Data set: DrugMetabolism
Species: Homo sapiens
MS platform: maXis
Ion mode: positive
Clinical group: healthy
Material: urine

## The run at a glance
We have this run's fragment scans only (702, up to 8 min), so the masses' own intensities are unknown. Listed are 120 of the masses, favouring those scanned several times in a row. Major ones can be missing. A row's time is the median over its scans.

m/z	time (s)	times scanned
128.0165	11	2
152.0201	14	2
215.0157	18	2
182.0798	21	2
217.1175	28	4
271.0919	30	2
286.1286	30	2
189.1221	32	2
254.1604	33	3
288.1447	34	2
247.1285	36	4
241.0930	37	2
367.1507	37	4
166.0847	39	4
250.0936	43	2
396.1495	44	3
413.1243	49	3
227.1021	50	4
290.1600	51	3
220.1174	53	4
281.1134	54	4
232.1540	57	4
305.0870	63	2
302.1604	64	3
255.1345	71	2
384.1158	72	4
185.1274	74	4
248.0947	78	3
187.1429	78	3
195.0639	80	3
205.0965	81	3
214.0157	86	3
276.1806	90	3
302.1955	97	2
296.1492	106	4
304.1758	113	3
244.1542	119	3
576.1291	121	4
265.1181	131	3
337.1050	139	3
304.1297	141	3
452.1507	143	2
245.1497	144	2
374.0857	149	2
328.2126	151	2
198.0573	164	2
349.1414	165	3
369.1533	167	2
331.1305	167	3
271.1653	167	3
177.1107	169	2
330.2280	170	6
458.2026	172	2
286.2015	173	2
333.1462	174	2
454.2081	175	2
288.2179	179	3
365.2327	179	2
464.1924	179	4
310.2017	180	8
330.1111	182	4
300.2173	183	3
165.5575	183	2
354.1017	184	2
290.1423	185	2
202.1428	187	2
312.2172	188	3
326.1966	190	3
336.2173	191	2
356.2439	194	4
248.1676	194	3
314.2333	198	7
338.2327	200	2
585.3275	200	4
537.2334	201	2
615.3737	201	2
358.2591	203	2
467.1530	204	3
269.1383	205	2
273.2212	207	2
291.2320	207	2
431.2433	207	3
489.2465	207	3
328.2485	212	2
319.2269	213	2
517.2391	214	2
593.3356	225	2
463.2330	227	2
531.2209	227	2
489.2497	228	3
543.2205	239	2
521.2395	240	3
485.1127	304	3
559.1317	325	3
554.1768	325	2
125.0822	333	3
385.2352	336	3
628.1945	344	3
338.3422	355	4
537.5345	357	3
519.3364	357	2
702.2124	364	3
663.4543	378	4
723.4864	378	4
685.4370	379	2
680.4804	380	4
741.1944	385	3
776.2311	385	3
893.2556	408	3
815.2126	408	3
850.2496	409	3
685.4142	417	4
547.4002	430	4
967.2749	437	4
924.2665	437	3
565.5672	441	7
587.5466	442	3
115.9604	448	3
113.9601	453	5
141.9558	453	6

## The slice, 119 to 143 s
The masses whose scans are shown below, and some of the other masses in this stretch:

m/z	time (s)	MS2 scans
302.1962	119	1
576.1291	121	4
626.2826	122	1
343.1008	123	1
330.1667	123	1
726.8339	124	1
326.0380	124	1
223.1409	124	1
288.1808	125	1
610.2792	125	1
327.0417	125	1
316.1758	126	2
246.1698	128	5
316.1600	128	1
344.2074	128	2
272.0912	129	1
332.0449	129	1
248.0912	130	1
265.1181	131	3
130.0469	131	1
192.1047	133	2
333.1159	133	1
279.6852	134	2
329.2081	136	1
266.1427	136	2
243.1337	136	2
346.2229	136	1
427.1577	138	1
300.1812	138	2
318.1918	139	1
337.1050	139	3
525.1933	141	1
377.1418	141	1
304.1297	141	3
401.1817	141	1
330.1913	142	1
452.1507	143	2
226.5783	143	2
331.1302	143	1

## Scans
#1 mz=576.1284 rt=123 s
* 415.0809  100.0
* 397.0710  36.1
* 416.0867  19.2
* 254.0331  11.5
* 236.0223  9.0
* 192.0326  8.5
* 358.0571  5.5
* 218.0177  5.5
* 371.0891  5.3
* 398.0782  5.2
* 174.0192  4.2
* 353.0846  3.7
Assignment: Candidate ion formulas, none certain: C33H22NO9+, score 0.26.

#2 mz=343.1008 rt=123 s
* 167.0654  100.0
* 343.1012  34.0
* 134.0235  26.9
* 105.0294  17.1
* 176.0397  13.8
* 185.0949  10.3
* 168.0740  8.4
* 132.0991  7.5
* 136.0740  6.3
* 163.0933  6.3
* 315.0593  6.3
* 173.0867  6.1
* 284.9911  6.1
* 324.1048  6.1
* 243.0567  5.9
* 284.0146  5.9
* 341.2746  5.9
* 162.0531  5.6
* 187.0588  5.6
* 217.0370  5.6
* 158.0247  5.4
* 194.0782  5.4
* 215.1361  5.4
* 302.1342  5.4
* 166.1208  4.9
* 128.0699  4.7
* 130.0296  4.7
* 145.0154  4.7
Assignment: Tentative composition C15H19O9+. A better scan would help confirm this. Some main peaks are unassigned, so the spectrum may be mixed.

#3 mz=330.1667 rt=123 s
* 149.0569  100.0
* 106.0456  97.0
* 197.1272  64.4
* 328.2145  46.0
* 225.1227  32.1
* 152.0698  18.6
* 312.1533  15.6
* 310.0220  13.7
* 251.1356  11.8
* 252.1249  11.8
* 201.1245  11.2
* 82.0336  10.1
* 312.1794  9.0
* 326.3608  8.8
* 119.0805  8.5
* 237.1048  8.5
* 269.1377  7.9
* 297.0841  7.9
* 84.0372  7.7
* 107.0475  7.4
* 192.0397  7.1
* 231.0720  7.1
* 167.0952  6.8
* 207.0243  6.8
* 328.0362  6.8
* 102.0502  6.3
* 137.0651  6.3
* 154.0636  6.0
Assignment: Losses from the precursor: H2O to 312.1533, C5H7NO3 to 201.1245.

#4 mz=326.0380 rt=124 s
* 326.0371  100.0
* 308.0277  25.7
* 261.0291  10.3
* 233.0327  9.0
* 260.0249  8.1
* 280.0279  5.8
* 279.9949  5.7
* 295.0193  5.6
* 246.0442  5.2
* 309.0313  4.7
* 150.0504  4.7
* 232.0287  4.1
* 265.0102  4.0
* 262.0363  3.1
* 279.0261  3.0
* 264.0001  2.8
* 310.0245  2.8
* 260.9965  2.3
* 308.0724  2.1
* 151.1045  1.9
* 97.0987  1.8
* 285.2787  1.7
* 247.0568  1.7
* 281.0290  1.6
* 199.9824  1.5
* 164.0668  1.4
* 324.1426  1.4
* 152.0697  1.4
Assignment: Likely Urothion, CSc1c(C(O)CO)sc2nc3nc(N)[nH]c(=O)c3nc12 (C11H11N5O3S2, [M+H]+).
Ranked candidates for C11H11N5O3S2 [M+H]+: 73% Urothion, CSc1c(C(O)CO)sc2nc3nc(N)[nH]c(=O)c3nc12; 27% other
Peak assignments: 152.0697 C8H10NO2+ (C3H2N4OS2 lost); 199.9824 C7H6NO2S2+ (C4H6N4O lost); 262.0363 C10H8N5O2S+ (CH4OS lost); 264.0001 C9H6N5OS2+ from *c1sc2nc3nc(N)[nH]c(=O)c3nc2c1SC; 279.9949 C9H6N5O2S2+ (C2H6O lost); 280.0279 C10H10N5OS2+ (CH2O2 lost); 308.0277 C11H10N5O2S2+ (H2O lost); 326.0371 C11H12N5O3S2+ (precursor)

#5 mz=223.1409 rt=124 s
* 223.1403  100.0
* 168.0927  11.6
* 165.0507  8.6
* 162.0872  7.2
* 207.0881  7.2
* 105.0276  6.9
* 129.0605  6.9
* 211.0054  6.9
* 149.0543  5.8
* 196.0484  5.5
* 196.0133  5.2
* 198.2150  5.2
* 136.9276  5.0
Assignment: Composition C10H20N2NaO2+; not identified further. This ion alone may not settle the call.

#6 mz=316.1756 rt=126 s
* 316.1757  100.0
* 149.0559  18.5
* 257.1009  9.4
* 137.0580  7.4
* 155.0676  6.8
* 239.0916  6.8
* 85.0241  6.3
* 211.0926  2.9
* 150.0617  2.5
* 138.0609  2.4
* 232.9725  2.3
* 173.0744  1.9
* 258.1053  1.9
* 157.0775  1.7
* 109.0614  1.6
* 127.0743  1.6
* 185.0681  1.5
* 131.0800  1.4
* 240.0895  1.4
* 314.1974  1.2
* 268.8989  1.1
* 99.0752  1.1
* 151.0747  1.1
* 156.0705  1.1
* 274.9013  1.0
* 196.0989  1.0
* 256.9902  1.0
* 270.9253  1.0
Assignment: Tentative composition C15H26NO6+. A better scan would help confirm this.

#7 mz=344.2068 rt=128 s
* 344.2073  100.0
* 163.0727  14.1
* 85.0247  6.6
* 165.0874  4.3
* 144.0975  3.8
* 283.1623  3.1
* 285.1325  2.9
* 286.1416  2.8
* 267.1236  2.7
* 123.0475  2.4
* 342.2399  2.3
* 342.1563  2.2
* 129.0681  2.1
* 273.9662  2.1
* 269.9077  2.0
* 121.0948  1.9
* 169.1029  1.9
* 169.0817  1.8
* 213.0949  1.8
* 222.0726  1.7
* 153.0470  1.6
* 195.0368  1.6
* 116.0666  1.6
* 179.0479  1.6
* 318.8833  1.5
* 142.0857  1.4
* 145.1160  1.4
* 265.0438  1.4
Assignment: Tentative composition C17H30NO6+. This spectrum alone may not be enough to confirm it.

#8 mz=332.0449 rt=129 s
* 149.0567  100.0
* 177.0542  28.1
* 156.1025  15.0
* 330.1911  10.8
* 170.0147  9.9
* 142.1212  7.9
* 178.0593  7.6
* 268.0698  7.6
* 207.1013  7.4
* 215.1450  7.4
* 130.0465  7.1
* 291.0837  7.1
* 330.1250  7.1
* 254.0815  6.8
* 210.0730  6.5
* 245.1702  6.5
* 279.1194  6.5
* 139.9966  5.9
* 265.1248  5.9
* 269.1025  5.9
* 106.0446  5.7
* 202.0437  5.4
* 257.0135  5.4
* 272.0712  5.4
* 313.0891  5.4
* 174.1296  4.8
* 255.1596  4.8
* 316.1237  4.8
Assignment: Tentative composition C12H14NO8S+. A better scan would help confirm this. Some main peaks are unassigned, so the spectrum may be mixed.

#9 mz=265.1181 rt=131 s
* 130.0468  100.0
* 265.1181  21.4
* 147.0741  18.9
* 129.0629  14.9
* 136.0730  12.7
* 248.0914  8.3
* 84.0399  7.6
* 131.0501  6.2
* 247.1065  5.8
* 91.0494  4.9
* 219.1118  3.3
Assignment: [M+H]+ of Phenylacetylglutamine (C13H16N2O4); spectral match. NC(=O)CCC(NC(=O)Cc1ccccc1)C(=O)O A positional isomer or stereoisomer could give the same spectrum. Class: Organic acids and derivatives / Carboxylic acids and derivatives.
Peak assignments: 91.0494 C2H7N2O2+ (C11H10O2 lost); 147.0741 C5H11N2O3+ from *NC(CCC(N)=O)C(=O)O; 247.1065 C13H15N2O3+ (H2O lost); 248.0914 C13H14NO4+ (NH3 lost); 265.1181 C13H17N2O4+ (precursor)

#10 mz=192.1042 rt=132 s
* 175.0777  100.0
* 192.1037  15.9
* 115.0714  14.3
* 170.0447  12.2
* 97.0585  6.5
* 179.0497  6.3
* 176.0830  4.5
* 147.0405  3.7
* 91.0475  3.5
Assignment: Tentative composition C8H18NO2S+.
Peak assignments: 175.0777 C8H15O2S+ (NH3 lost); 192.1037 C8H18NO2S+ (precursor)

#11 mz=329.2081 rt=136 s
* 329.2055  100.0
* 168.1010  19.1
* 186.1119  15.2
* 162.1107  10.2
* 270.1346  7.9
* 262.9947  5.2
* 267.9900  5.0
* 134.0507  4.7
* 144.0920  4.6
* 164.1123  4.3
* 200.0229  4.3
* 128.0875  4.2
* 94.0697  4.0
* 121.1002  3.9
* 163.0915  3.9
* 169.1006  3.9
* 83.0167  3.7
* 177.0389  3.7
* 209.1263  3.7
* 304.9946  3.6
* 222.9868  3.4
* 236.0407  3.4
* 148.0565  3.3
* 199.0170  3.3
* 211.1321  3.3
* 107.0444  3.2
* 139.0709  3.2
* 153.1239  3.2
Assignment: Tentative composition C16H29N2O5+. A better scan would help confirm this.
Ranked candidates for C16H28N2O5 [M+H]+: 10% C[N+](C)(C)CC(CC(=O)[O-])OC(=O)CCC(=O)N1CCCCC1 (in silico); 90% other
Peak assignments: 107.0444 C2H7N2O3+; 121.1002 C9H13+; 139.0709 C3H11N2O4+ (C13H18O lost); 162.1107 C7H16NO3+ (C9H13NO2 lost); 168.1010 C9H14NO2+ (C7H15NO3 lost); 169.1006 C13H13+; 186.1119 C9H16NO3+ (C7H13NO2 lost); 209.1263 C11H17N2O2+ (C5H12O3 lost); 211.1321 C12H19O3+ (C4H10N2O2 lost); 270.1346 C13H20NO5+ (C3H9N lost); 329.2055 C16H29N2O5+ (precursor)

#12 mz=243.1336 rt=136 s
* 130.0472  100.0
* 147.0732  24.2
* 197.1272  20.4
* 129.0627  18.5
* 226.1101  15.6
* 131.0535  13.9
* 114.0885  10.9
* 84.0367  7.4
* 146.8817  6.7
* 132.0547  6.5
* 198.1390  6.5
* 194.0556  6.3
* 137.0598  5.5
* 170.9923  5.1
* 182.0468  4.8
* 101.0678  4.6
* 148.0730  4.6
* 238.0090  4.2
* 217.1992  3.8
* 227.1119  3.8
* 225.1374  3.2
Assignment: Ion C11H19N2O4+, likely [M+H]+ of C11H18N2O4; structure open. Some main peaks are unassigned, so the spectrum may be mixed.

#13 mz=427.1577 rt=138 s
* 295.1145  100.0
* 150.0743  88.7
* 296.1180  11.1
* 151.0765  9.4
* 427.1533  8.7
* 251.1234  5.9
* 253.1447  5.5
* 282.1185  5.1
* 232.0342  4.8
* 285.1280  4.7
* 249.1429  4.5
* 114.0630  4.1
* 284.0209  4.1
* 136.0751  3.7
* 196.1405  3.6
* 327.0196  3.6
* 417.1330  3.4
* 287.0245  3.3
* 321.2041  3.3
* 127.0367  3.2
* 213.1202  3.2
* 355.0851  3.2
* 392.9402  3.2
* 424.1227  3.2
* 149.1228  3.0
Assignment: [M+H]+ of C16H22N6O8; best candidate, uncertain: CC(O)C(NC(=O)N(C)c1ncnc2c1ncn2C1OC(CO)C(O)C1O)C(=O)O.
Ranked candidates for C16H22N6O8 [M+H]+: 57% CC(O)C(NC(=O)N(C)c1ncnc2c1ncn2C1OC(CO)C(O)C1O)C(=O)O; 43% other
Peak assignments: 150.0743 C5H12NO4+; 232.0342 C10H6N3O4+ (C6H17N3O4 lost); 251.1234 C10H15N6O2+ (C6H8O6 lost); 295.1145 C11H15N6O4+ (C5H8O4 lost); 427.1533 C16H23N6O8+ (precursor)

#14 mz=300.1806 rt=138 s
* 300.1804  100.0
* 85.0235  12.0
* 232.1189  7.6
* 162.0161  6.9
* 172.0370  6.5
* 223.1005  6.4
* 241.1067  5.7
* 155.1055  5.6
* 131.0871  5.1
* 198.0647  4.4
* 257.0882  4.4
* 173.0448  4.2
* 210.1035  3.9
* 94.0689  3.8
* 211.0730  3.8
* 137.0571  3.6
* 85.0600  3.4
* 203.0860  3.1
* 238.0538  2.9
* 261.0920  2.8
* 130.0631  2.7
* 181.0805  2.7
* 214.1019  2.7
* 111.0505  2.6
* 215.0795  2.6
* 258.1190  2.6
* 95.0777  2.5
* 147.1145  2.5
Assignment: Losses from the precursor: C3H9N to 241.1067, C5H8 to 232.1189.

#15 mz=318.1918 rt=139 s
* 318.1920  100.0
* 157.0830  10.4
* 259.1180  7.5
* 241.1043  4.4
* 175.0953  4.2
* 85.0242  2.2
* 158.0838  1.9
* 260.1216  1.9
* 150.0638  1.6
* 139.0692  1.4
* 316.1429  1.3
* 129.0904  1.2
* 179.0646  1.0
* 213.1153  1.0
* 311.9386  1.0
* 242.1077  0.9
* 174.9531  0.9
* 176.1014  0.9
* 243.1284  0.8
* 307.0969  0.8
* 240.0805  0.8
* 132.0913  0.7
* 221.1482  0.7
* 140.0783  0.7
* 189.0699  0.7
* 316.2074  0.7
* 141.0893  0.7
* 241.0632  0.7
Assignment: Tentative composition C15H28NO6+.

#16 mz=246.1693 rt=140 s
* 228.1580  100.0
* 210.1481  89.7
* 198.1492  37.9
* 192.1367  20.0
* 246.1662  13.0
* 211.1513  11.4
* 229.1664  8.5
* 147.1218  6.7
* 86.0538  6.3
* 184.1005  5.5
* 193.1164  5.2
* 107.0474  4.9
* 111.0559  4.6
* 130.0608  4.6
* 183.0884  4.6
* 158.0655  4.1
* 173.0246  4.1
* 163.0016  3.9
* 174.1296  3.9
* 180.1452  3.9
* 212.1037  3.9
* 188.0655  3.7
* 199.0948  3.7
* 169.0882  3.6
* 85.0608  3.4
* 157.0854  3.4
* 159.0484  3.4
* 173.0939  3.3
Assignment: Composition C12H24NO4+; not identified further.
Peak assignments: 107.0474 C7H7O+; 192.1367 C12H18NO+ (3 H2O lost); 198.1492 C11H20NO2+ (CH4O2 lost); 210.1481 C12H20NO2+ (2 H2O lost); 228.1580 C12H22NO3+ (H2O lost); 246.1662 C12H24NO4+ (precursor)

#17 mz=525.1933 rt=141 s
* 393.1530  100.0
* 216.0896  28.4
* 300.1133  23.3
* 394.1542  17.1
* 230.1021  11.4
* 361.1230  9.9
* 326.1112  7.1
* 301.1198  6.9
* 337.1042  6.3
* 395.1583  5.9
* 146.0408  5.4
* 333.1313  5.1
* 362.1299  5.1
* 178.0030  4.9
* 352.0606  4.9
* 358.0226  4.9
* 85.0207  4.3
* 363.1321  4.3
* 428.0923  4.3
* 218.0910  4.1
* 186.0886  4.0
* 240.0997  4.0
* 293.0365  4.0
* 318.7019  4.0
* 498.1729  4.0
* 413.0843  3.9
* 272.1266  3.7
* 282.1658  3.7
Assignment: Ion C21H29N6O10+, likely [M+H]+ of C21H28N6O10; structure open. A better scan would help confirm this.
Ranked candidates for C21H28N6O10 [M+H]+: 25% COC(=O)NC(C(=O)OC)C(O)Cc1c(C)nc2n(C)c3c(ncn3C3OC(CO)C(O)C3O)c(=O)n12; 75% other
Peak assignments: 218.0910 C11H12N3O2+; 240.0997 C15H14NO2+; 358.0226 C10H8N5O10+ (C11H21N lost)

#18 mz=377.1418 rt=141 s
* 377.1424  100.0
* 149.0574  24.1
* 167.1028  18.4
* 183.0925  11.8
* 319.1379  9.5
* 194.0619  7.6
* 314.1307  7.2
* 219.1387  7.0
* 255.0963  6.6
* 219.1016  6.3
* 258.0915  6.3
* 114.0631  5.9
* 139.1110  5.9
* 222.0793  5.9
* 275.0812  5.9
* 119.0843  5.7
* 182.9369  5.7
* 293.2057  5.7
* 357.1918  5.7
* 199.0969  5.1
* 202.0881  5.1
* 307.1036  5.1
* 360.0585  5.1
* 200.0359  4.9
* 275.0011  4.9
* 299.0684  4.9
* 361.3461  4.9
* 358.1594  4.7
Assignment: [M+H]+ of C17H20N4O6; best candidate, uncertain: Riboflavin, Cc1cc2nc3c(=O)[nH]c(=O)nc-3n(CC(O)C(O)C(O)CO)c2cc1C. A better scan would help confirm this.
Ranked candidates for C17H20N4O6 [M+H]+: 63% Riboflavin, Cc1cc2nc3c(=O)[nH]c(=O)nc-3n(CC(O)C(O)C(O)CO)c2cc1C; 8% Cc1ccc2c(nc3c(=O)[nH]c(=O)nc-3n2CC(O)C(O)C(O)CO)c1C; 3% Cc1cc2nc3[nH]c(=O)n(CC(O)C(O)C(O)CO)c(=O)c3nc2cc1C; 26% other
Peak assignments: 119.0843 C9H11+; 139.1110 C9H15O+; 167.1028 C5H15N2O4+; 183.0925 C12H11N2+ (C5H10N2O6 lost); 219.1016 C13H15O3+ (C4H6N4O3 lost); 219.1387 C14H19O2+ (C3H2N4O4 lost); 255.0963 C11H15N2O5+ (C6H6N2O lost); 307.1036 C13H15N4O5+ (C4H6O lost); 319.1379 C15H19N4O4+ (C2H2O2 lost); 377.1424 C17H21N4O6+ (precursor)

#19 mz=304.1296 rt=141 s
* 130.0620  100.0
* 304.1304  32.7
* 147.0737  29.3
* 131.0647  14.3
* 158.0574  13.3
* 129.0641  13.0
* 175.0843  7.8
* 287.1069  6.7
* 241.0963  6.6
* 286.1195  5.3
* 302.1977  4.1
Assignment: [M+H]+ of C15H17N3O4; best candidate, uncertain: indol-3-ylacetylglutamine, NC(=O)CCC(NC(=O)Cc1c[nH]c2ccccc12)C(=O)O. Likely class: Carboxylic acids and derivatives.
Ranked candidates for C15H17N3O4 [M+H]+: 66% indol-3-ylacetylglutamine, NC(=O)CCC(NC(=O)Cc1c[nH]c2ccccc12)C(=O)O; 5% NC(=O)CCC(NC(=O)Cc1cc2ccccc2[nH]1)C(=O)O; 29% other
Peak assignments: 129.0641 C5H9N2O2+ (C10H9NO2 lost); 175.0843 C10H11N2O+ (C5H7NO3 lost); 241.0963 C14H13N2O2+ (CH5NO2 lost); 286.1195 C15H16N3O3+ (H2O lost); 304.1304 C15H18N3O4+ (precursor)

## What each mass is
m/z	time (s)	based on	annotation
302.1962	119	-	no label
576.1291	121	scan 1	no label
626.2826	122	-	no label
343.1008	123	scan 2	tentatively C15H19O9+ (the spectrum may be mixed)
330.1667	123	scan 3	no label
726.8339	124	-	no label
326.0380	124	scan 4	likely Urothion, C11H11N5O3S2 [M+H]+
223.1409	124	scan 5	probably C10H20N2NaO2+
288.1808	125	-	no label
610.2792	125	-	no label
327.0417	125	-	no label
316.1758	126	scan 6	tentatively C15H26NO6+
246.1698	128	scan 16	C12H24NO4+
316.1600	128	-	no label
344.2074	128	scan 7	tentatively C17H30NO6+
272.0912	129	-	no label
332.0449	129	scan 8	tentatively C12H14NO8S+ (the spectrum may be mixed)
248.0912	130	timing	probably [M+H-NH3]+ of the molecule that gives 265.1181 (putatively Phenylacetylglutamine)
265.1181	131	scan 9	putatively Phenylacetylglutamine, C13H16N2O4 [M+H]+
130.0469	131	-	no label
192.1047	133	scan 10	tentatively C8H18NO2S+
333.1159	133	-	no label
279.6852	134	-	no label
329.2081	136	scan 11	tentatively C16H29N2O5+
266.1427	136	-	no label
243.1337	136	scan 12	probably C11H18N2O4 [M+H]+ (the spectrum may be mixed)
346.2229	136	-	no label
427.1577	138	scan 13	tentatively CC(O)C(NC(=O)N(C)c1ncnc2c1ncn2C1OC(CO)C(O)C1O)C(=O)O, C16H22N6O8 [M+H]+
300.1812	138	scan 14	no label
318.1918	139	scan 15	tentatively C15H28NO6+
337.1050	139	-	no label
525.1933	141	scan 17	probably C21H28N6O10 [M+H]+
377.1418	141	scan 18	tentatively Riboflavin, C17H20N4O6 [M+H]+
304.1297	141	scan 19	tentatively indol-3-ylacetylglutamine, C15H17N3O4 [M+H]+
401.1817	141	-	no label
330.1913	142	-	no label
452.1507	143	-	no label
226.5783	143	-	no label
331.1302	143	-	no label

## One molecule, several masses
- At 131 s, 2 masses probably come from one molecule, putatively Phenylacetylglutamine (C13H16N2O4): 265.1181 [M+H]+ and 248.0912 [M+H-NH3]+.